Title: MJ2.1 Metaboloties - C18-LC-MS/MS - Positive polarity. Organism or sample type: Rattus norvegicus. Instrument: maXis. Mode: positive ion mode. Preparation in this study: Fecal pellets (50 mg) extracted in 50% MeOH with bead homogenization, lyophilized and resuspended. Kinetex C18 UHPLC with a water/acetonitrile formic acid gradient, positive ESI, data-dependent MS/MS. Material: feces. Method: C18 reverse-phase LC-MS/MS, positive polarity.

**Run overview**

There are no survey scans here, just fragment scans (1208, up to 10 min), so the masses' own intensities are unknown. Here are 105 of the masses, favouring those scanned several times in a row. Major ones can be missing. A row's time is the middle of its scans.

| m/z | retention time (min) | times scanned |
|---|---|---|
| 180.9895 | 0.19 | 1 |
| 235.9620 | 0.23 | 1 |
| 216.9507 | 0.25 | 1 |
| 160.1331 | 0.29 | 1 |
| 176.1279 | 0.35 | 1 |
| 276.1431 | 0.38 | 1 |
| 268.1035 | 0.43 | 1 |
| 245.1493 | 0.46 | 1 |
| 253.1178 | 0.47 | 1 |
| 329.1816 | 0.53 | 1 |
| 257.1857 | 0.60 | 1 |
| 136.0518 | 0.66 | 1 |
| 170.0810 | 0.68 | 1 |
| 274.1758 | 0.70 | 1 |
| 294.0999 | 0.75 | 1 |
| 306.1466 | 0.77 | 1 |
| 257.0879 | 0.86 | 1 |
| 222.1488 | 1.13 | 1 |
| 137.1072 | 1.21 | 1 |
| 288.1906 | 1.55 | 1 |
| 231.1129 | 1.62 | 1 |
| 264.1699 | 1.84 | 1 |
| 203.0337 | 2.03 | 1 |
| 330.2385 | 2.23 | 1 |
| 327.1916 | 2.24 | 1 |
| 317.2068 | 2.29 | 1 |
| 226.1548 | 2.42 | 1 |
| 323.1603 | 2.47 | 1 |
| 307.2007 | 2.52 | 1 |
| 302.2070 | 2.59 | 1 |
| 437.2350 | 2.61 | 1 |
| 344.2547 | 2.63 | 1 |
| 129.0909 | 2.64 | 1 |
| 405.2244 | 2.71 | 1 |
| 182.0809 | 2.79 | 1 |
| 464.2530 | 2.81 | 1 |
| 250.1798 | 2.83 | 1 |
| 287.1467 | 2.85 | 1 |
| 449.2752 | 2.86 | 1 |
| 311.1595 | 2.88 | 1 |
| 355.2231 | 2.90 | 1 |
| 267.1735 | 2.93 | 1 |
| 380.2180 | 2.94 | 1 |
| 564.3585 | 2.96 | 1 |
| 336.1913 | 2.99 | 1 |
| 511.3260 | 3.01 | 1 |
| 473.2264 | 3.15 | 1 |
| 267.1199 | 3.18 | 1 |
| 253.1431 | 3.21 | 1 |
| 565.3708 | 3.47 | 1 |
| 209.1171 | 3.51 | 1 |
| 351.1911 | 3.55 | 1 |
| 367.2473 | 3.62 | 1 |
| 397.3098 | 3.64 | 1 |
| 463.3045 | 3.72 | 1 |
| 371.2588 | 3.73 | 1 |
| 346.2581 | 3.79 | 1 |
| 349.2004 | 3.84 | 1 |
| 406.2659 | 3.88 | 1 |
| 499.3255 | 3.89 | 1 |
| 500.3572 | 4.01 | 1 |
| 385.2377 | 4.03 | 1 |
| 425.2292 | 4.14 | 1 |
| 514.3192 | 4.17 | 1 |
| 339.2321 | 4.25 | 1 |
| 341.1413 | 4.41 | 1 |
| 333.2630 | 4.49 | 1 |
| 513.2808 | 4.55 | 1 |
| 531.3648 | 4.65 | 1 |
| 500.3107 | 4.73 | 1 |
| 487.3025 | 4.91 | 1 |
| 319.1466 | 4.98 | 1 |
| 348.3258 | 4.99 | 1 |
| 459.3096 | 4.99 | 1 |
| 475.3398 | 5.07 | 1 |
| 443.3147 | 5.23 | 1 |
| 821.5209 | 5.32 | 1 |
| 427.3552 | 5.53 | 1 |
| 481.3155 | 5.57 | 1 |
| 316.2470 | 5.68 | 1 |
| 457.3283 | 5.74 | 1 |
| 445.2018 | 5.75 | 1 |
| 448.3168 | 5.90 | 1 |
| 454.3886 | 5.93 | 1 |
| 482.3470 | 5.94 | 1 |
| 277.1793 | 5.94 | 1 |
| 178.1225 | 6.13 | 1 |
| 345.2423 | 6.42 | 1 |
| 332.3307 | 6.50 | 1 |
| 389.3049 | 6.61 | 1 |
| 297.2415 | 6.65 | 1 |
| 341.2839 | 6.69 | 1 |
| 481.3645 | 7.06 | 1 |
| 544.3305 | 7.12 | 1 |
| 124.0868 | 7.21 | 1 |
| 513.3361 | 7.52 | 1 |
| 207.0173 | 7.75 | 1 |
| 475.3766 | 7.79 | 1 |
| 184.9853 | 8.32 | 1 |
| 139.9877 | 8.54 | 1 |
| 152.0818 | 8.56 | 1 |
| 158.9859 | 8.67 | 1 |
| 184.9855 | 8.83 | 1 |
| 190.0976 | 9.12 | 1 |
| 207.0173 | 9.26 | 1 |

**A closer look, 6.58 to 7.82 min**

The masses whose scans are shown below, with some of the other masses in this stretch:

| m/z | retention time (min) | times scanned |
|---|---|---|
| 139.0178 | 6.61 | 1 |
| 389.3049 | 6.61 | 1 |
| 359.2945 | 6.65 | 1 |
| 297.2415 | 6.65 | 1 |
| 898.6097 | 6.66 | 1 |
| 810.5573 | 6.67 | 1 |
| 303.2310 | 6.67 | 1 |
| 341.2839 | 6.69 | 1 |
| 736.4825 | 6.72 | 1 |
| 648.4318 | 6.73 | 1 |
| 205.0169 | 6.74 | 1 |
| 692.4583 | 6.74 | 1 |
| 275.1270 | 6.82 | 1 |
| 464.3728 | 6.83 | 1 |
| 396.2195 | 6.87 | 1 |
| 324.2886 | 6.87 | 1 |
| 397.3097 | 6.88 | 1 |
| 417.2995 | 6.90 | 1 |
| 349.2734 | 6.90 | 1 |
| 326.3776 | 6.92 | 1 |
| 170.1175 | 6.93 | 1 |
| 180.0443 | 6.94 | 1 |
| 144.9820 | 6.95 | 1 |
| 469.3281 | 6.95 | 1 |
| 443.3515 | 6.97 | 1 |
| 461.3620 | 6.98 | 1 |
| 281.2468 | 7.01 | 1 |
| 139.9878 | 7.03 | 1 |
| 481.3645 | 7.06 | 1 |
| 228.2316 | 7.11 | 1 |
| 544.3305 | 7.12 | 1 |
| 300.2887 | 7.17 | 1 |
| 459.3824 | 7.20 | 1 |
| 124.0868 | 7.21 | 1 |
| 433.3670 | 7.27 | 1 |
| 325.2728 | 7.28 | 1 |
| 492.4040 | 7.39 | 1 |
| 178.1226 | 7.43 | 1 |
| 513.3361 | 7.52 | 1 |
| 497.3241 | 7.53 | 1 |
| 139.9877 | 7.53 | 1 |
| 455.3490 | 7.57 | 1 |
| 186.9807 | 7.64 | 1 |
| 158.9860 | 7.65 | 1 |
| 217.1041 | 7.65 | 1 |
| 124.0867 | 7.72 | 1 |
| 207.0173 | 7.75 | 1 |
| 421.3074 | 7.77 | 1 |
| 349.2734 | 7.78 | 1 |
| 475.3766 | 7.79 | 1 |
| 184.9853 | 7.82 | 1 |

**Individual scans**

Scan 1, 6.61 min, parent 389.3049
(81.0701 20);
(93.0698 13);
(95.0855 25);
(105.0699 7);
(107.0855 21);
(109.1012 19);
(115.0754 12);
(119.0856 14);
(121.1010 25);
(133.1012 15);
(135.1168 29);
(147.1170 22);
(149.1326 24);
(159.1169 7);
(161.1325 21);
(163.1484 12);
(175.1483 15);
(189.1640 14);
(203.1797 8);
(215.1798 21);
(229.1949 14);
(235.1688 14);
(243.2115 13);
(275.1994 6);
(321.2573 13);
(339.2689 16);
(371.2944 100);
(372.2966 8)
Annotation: The ion is C25H41O3+. Likely class: Steroids and steroid derivatives.
Structure candidates for C25H42O4 [M+H-H2O]+, most likely first:
- Methyl Deoxycholate, COC(=O)CCC(C)C1CCC2C3CCC4CC(O)CCC4(C)C3CC(O)C12C: 23%
- COC1CCC2(C)C(CCC3C2CC(O)C2(C)C(C(C)CCC(=O)O)CCC32)C1: 3%
- not listed: 74%

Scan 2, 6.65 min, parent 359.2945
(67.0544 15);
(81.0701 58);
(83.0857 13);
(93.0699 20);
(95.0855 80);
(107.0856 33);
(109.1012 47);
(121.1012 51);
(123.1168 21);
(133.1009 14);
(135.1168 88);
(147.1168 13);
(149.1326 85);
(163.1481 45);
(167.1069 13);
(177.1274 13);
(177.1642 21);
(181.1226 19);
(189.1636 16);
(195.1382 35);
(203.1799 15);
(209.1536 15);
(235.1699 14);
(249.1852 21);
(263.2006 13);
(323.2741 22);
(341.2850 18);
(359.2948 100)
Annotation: C24H40O3, seen as [M+H-H2O]+. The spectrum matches Lithocholic acid, CC(CCC(=O)O)C1CCC2C3CCC4CC(O)CCC4(C)C3CCC12C (MSI level 2). Class: Lipids and lipid-like molecules / Steroids and steroid derivatives.

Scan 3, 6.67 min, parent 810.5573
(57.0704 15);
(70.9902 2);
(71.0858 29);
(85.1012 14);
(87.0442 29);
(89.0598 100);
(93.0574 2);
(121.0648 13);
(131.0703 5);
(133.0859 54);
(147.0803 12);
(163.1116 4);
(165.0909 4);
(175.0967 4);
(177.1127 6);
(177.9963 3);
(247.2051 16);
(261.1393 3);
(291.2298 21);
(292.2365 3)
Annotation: Ion C41H80NO14+, likely [M+NH4]+ of C41H76O14; structure open. Likely class: Phenol ethers.
Structure candidates for C41H76O14 [M+NH4]+, most likely first:
- CCCCCCCCCc1ccc(OCCOCCOCCOCCOCCOCCOCCOCCOCCOCCOCCOCCOCCO)cc1: 46%
- CCCCCCC(C)(C)c1ccc(OCCOCCOCCOCCOCCOCCOCCOCCOCCOCCOCCOCCOCCO)cc1: 7%
- CCC(C)CCC(CC)c1ccc(OCCOCCOCCOCCOCCOCCOCCOCCOCCOCCOCCOCCOCCO)cc1: 5%
- CCCCCC(C)(CC)c1ccc(OCCOCCOCCOCCOCCOCCOCCOCCOCCOCCOCCOCCOCCO)cc1: 4%
- not listed: 38%

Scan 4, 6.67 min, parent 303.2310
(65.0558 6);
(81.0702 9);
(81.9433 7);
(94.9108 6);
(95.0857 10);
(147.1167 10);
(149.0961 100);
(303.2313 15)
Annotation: The ion is C20H31O2+.
Structure candidates for C20H30O2 [M+H]+, most likely first:
- Pisiferanol, CC(C)c1cc2c(cc1O)CC1(O)CCCC(C)(C)C1CC2: 17%
- C=CC1(C)CCC2(C)C3=C(CCC2C1)C(C)(C)C(O)CC3=O: 8%
- Hinokiol, CC(C)c1cc2c(cc1O)C1(C)CCC(O)C(C)(C)C1CC2: 5%
- not listed: 70%

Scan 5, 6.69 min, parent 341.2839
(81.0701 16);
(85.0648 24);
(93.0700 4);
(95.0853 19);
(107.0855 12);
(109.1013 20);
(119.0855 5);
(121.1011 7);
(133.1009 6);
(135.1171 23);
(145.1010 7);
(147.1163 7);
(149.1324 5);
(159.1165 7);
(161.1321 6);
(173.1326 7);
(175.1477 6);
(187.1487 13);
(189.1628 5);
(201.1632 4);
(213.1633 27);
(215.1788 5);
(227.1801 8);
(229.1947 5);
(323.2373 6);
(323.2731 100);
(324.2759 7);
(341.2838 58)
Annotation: Elutes with scan 2, and together they fit one molecule, C24H40O3, as [M+H-H2O]+ there and [M+H-2H2O]+ here. The ion is then C24H37O+.

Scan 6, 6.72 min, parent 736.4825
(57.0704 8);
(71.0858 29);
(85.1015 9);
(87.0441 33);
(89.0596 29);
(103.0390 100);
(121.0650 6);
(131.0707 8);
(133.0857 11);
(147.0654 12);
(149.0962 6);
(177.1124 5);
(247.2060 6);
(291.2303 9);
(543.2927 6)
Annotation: Ion C37H70NO13+, likely [M+NH4]+ of C37H66O13; structure open. Likely class: Phenol ethers.
Structure candidates for C37H66O13 [M+NH4]+, most likely first:
- CCCCCCCCCc1ccc(OCCOCCOCCOCCOCCOCCOCCOCCOCCOCCOCC(=O)O)cc1: 45%
- CCC(C)CCC(CC)c1ccc(OCCOCCOCCOCCOCCOCCOCCOCCOCCOCCOCC(=O)O)cc1: 7%
- not listed: 48%

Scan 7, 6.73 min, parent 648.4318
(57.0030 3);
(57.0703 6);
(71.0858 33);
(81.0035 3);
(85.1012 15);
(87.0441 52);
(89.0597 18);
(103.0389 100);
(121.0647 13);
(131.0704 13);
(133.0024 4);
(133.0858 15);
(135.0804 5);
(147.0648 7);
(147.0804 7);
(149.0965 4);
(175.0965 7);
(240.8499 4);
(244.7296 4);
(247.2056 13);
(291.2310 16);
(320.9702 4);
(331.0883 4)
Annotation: Ion C33H62NO11+, likely [M+NH4]+ of C33H58O11; structure open. Likely class: Phenol ethers.
Structure candidates for C33H58O11 [M+NH4]+, most likely first:
- CCCCCCCCCc1ccc(OCCOCCOCCOCCOCCOCCOCCOCCOCC(=O)O)cc1 (in silico): 11%
- CCC(C)CCC(CC)c1ccc(OCCOCCOCCOCCOCCOCCOCCOCCOCC(=O)O)cc1: 5%
- not listed: 84%

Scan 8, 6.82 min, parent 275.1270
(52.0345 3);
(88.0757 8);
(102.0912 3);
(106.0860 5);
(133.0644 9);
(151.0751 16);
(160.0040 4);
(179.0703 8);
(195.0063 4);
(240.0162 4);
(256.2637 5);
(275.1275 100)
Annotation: Best ion formula, uncertain: C16H19O4+.

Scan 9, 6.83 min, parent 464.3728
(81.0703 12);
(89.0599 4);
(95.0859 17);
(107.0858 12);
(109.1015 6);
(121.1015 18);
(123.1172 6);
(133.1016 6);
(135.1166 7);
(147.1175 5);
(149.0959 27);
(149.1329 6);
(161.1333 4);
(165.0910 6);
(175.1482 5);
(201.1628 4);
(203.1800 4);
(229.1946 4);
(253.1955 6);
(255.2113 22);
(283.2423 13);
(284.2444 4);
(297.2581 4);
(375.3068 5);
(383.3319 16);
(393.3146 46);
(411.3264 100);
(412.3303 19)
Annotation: Ion C28H50NO4+, likely [M+NH4]+ of C28H46O4; structure open.

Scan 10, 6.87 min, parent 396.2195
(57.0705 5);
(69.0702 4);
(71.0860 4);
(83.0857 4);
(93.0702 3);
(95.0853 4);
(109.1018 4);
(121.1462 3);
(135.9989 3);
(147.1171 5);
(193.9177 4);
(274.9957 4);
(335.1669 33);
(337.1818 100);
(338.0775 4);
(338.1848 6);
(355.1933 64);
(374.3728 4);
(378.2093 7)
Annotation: Precursor ion composition C21H34NO4S+; no structure assigned.

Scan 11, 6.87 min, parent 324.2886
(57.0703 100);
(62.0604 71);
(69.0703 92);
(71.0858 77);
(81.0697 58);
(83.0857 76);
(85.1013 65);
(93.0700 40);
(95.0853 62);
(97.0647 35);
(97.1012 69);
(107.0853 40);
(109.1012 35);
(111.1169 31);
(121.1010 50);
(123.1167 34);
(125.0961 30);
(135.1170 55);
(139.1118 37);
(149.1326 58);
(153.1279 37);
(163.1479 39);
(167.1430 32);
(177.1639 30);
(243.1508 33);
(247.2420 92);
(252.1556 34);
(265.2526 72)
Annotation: NAE 18:2, C20H37NO2, [M+H]+; N-acylethanolamine by its class-specific fragments. The chain is known only by its carbons and double bonds.

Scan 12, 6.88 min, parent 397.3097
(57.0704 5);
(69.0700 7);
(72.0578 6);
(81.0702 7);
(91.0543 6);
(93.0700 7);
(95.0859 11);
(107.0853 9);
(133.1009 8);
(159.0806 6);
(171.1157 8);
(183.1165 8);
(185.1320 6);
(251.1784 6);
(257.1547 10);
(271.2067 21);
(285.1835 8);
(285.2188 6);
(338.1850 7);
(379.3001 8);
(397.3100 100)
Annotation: Mass differences fit H2O to 379.3001. Best ion formula, uncertain: C27H41O2+.

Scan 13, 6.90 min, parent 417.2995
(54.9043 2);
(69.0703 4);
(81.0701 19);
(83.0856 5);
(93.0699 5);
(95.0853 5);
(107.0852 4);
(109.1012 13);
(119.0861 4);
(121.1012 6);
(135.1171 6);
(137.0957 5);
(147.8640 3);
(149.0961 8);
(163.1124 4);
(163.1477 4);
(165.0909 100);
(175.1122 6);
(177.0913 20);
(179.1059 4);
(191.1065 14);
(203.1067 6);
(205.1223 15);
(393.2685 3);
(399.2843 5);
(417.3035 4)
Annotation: Ion C26H41O4+, likely [M+H]+ of C26H40O4; structure open.
Structure candidates for C26H40O4 [M+H]+, most likely first:
- CC(=CCCCCC(C)C(=O)O)CCCC1(C)CCc2c(C)c(O)c(C)c(C)c2O1: 8%
- CC(=CCCC(C)CCCC1(C)CCc2c(C)c(O)c(C)c(C)c2O1)CCC(=O)O (in silico): 5%
- not listed: 87%

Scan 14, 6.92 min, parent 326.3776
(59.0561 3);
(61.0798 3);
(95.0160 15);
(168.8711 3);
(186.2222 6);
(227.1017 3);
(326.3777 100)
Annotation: Best ion formula, uncertain: C22H48N+.

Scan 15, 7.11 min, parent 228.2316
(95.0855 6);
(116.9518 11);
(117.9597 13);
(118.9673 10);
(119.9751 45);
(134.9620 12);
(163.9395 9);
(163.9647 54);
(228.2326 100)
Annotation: Reads as inorganic or metal-containing ion.

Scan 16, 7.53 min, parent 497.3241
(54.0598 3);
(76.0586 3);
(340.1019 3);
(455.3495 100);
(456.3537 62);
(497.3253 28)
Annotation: The ion is C24H50O8P+. This scan alone may not settle the call. Some main peaks are unassigned, so the spectrum may be mixed.

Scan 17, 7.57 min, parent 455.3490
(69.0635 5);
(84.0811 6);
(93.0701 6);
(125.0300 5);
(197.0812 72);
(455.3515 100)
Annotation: The ion is C28H48NaO3+. Another ion of the same compound would help confirm this.

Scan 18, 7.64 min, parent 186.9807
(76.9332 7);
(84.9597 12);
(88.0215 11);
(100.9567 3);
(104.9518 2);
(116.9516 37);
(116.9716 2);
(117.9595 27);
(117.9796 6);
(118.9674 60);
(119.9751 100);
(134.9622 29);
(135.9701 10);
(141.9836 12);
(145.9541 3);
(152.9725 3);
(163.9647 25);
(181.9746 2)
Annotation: Reads as inorganic or metal-containing ion.

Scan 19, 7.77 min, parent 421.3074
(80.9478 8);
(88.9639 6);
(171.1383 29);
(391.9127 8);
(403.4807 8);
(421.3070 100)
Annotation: The ion is C27H42NaO2+. Another ion of the same compound would help confirm this.

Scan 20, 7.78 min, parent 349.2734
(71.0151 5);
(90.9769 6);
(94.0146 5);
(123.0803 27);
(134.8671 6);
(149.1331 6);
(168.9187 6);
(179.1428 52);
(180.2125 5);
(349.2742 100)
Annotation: Best ion formula, uncertain: C22H37O3+.
Structure candidates for C22H36O3 [M+H]+, most likely first:
- 12,15-Epoxy-13,14-dimethyleicosa-10,12,14-trienoic acid, CCCCCc1oc(C=CCCCCCCCCC(=O)O)c(C)c1C: 23%
- not listed: 77%

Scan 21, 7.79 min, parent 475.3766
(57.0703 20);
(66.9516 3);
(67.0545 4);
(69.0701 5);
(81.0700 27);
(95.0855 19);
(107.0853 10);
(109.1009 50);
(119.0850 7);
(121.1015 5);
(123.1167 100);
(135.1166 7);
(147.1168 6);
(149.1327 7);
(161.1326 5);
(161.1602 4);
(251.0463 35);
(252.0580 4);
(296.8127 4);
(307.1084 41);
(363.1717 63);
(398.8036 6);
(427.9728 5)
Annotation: The ion is C30H51O4+. This scan alone may not settle the call.

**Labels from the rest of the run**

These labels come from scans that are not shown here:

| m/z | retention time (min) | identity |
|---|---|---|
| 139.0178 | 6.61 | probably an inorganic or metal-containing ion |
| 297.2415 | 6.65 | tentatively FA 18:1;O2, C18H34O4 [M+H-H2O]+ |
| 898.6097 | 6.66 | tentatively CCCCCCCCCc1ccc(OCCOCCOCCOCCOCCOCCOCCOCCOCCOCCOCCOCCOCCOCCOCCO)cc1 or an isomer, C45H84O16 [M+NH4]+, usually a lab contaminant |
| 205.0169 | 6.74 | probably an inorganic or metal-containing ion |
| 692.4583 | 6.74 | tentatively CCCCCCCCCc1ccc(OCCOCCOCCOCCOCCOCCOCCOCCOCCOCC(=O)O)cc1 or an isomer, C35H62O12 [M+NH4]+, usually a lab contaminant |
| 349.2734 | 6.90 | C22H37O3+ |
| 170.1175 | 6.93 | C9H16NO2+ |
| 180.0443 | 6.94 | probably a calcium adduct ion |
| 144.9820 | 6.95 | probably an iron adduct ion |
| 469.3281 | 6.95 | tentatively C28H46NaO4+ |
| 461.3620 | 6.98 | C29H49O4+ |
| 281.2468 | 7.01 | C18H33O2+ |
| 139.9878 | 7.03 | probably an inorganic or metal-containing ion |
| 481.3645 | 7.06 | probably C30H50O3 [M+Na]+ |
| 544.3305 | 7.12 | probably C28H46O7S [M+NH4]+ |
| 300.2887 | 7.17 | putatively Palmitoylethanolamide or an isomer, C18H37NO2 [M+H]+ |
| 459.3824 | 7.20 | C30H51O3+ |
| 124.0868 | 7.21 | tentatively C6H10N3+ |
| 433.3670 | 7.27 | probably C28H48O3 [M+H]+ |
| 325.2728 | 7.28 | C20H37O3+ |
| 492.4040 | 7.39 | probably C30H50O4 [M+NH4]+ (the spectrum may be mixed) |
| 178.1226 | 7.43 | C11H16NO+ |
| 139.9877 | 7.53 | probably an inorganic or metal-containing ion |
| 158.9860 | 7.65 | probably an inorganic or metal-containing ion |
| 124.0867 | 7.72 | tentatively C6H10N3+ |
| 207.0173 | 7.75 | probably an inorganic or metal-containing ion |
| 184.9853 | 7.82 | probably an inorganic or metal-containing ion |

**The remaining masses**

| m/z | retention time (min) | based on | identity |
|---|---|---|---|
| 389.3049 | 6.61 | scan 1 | C25H41O3+ |
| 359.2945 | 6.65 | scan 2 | putatively Lithocholic acid, C24H40O3 [M+H-H2O]+ |
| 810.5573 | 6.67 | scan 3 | probably C41H76O14 [M+NH4]+ |
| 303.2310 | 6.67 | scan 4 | C20H31O2+ |
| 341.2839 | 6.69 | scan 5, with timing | probably [M+H-2H2O]+ of the molecule that gives 359.2945 (putatively Lithocholic acid) |
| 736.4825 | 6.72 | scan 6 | probably C37H66O13 [M+NH4]+ |
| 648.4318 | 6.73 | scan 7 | probably C33H58O11 [M+NH4]+ |
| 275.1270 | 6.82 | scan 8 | tentatively C16H19O4+ |
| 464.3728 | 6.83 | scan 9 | probably C28H46O4 [M+NH4]+ |
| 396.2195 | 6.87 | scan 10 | C21H34NO4S+ |
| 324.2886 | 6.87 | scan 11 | NAE 18:2, C20H37NO2 [M+H]+ |
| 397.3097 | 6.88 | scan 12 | tentatively C27H41O2+ |
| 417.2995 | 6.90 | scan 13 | probably C26H40O4 [M+H]+ |
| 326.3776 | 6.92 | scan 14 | tentatively C22H48N+ |
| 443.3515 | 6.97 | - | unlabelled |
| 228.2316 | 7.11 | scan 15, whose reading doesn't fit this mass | unlabelled |
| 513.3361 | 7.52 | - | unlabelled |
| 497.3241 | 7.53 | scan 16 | probably C24H50O8P+ (the spectrum may be mixed) |
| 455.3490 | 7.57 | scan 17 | probably C28H48NaO3+ |
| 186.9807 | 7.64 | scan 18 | probably an inorganic or metal-containing ion |
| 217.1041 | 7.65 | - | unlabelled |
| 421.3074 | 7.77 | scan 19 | probably C27H42NaO2+ |
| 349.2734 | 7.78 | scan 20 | tentatively C22H37O3+ |
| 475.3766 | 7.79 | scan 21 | probably C30H51O4+ |

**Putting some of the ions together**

- At 6.65 min, 2 masses probably come from one molecule, putatively Lithocholic acid (C24H40O3): 359.2945 [M+H-H2O]+ and 341.2839 [M+H-2H2O]+.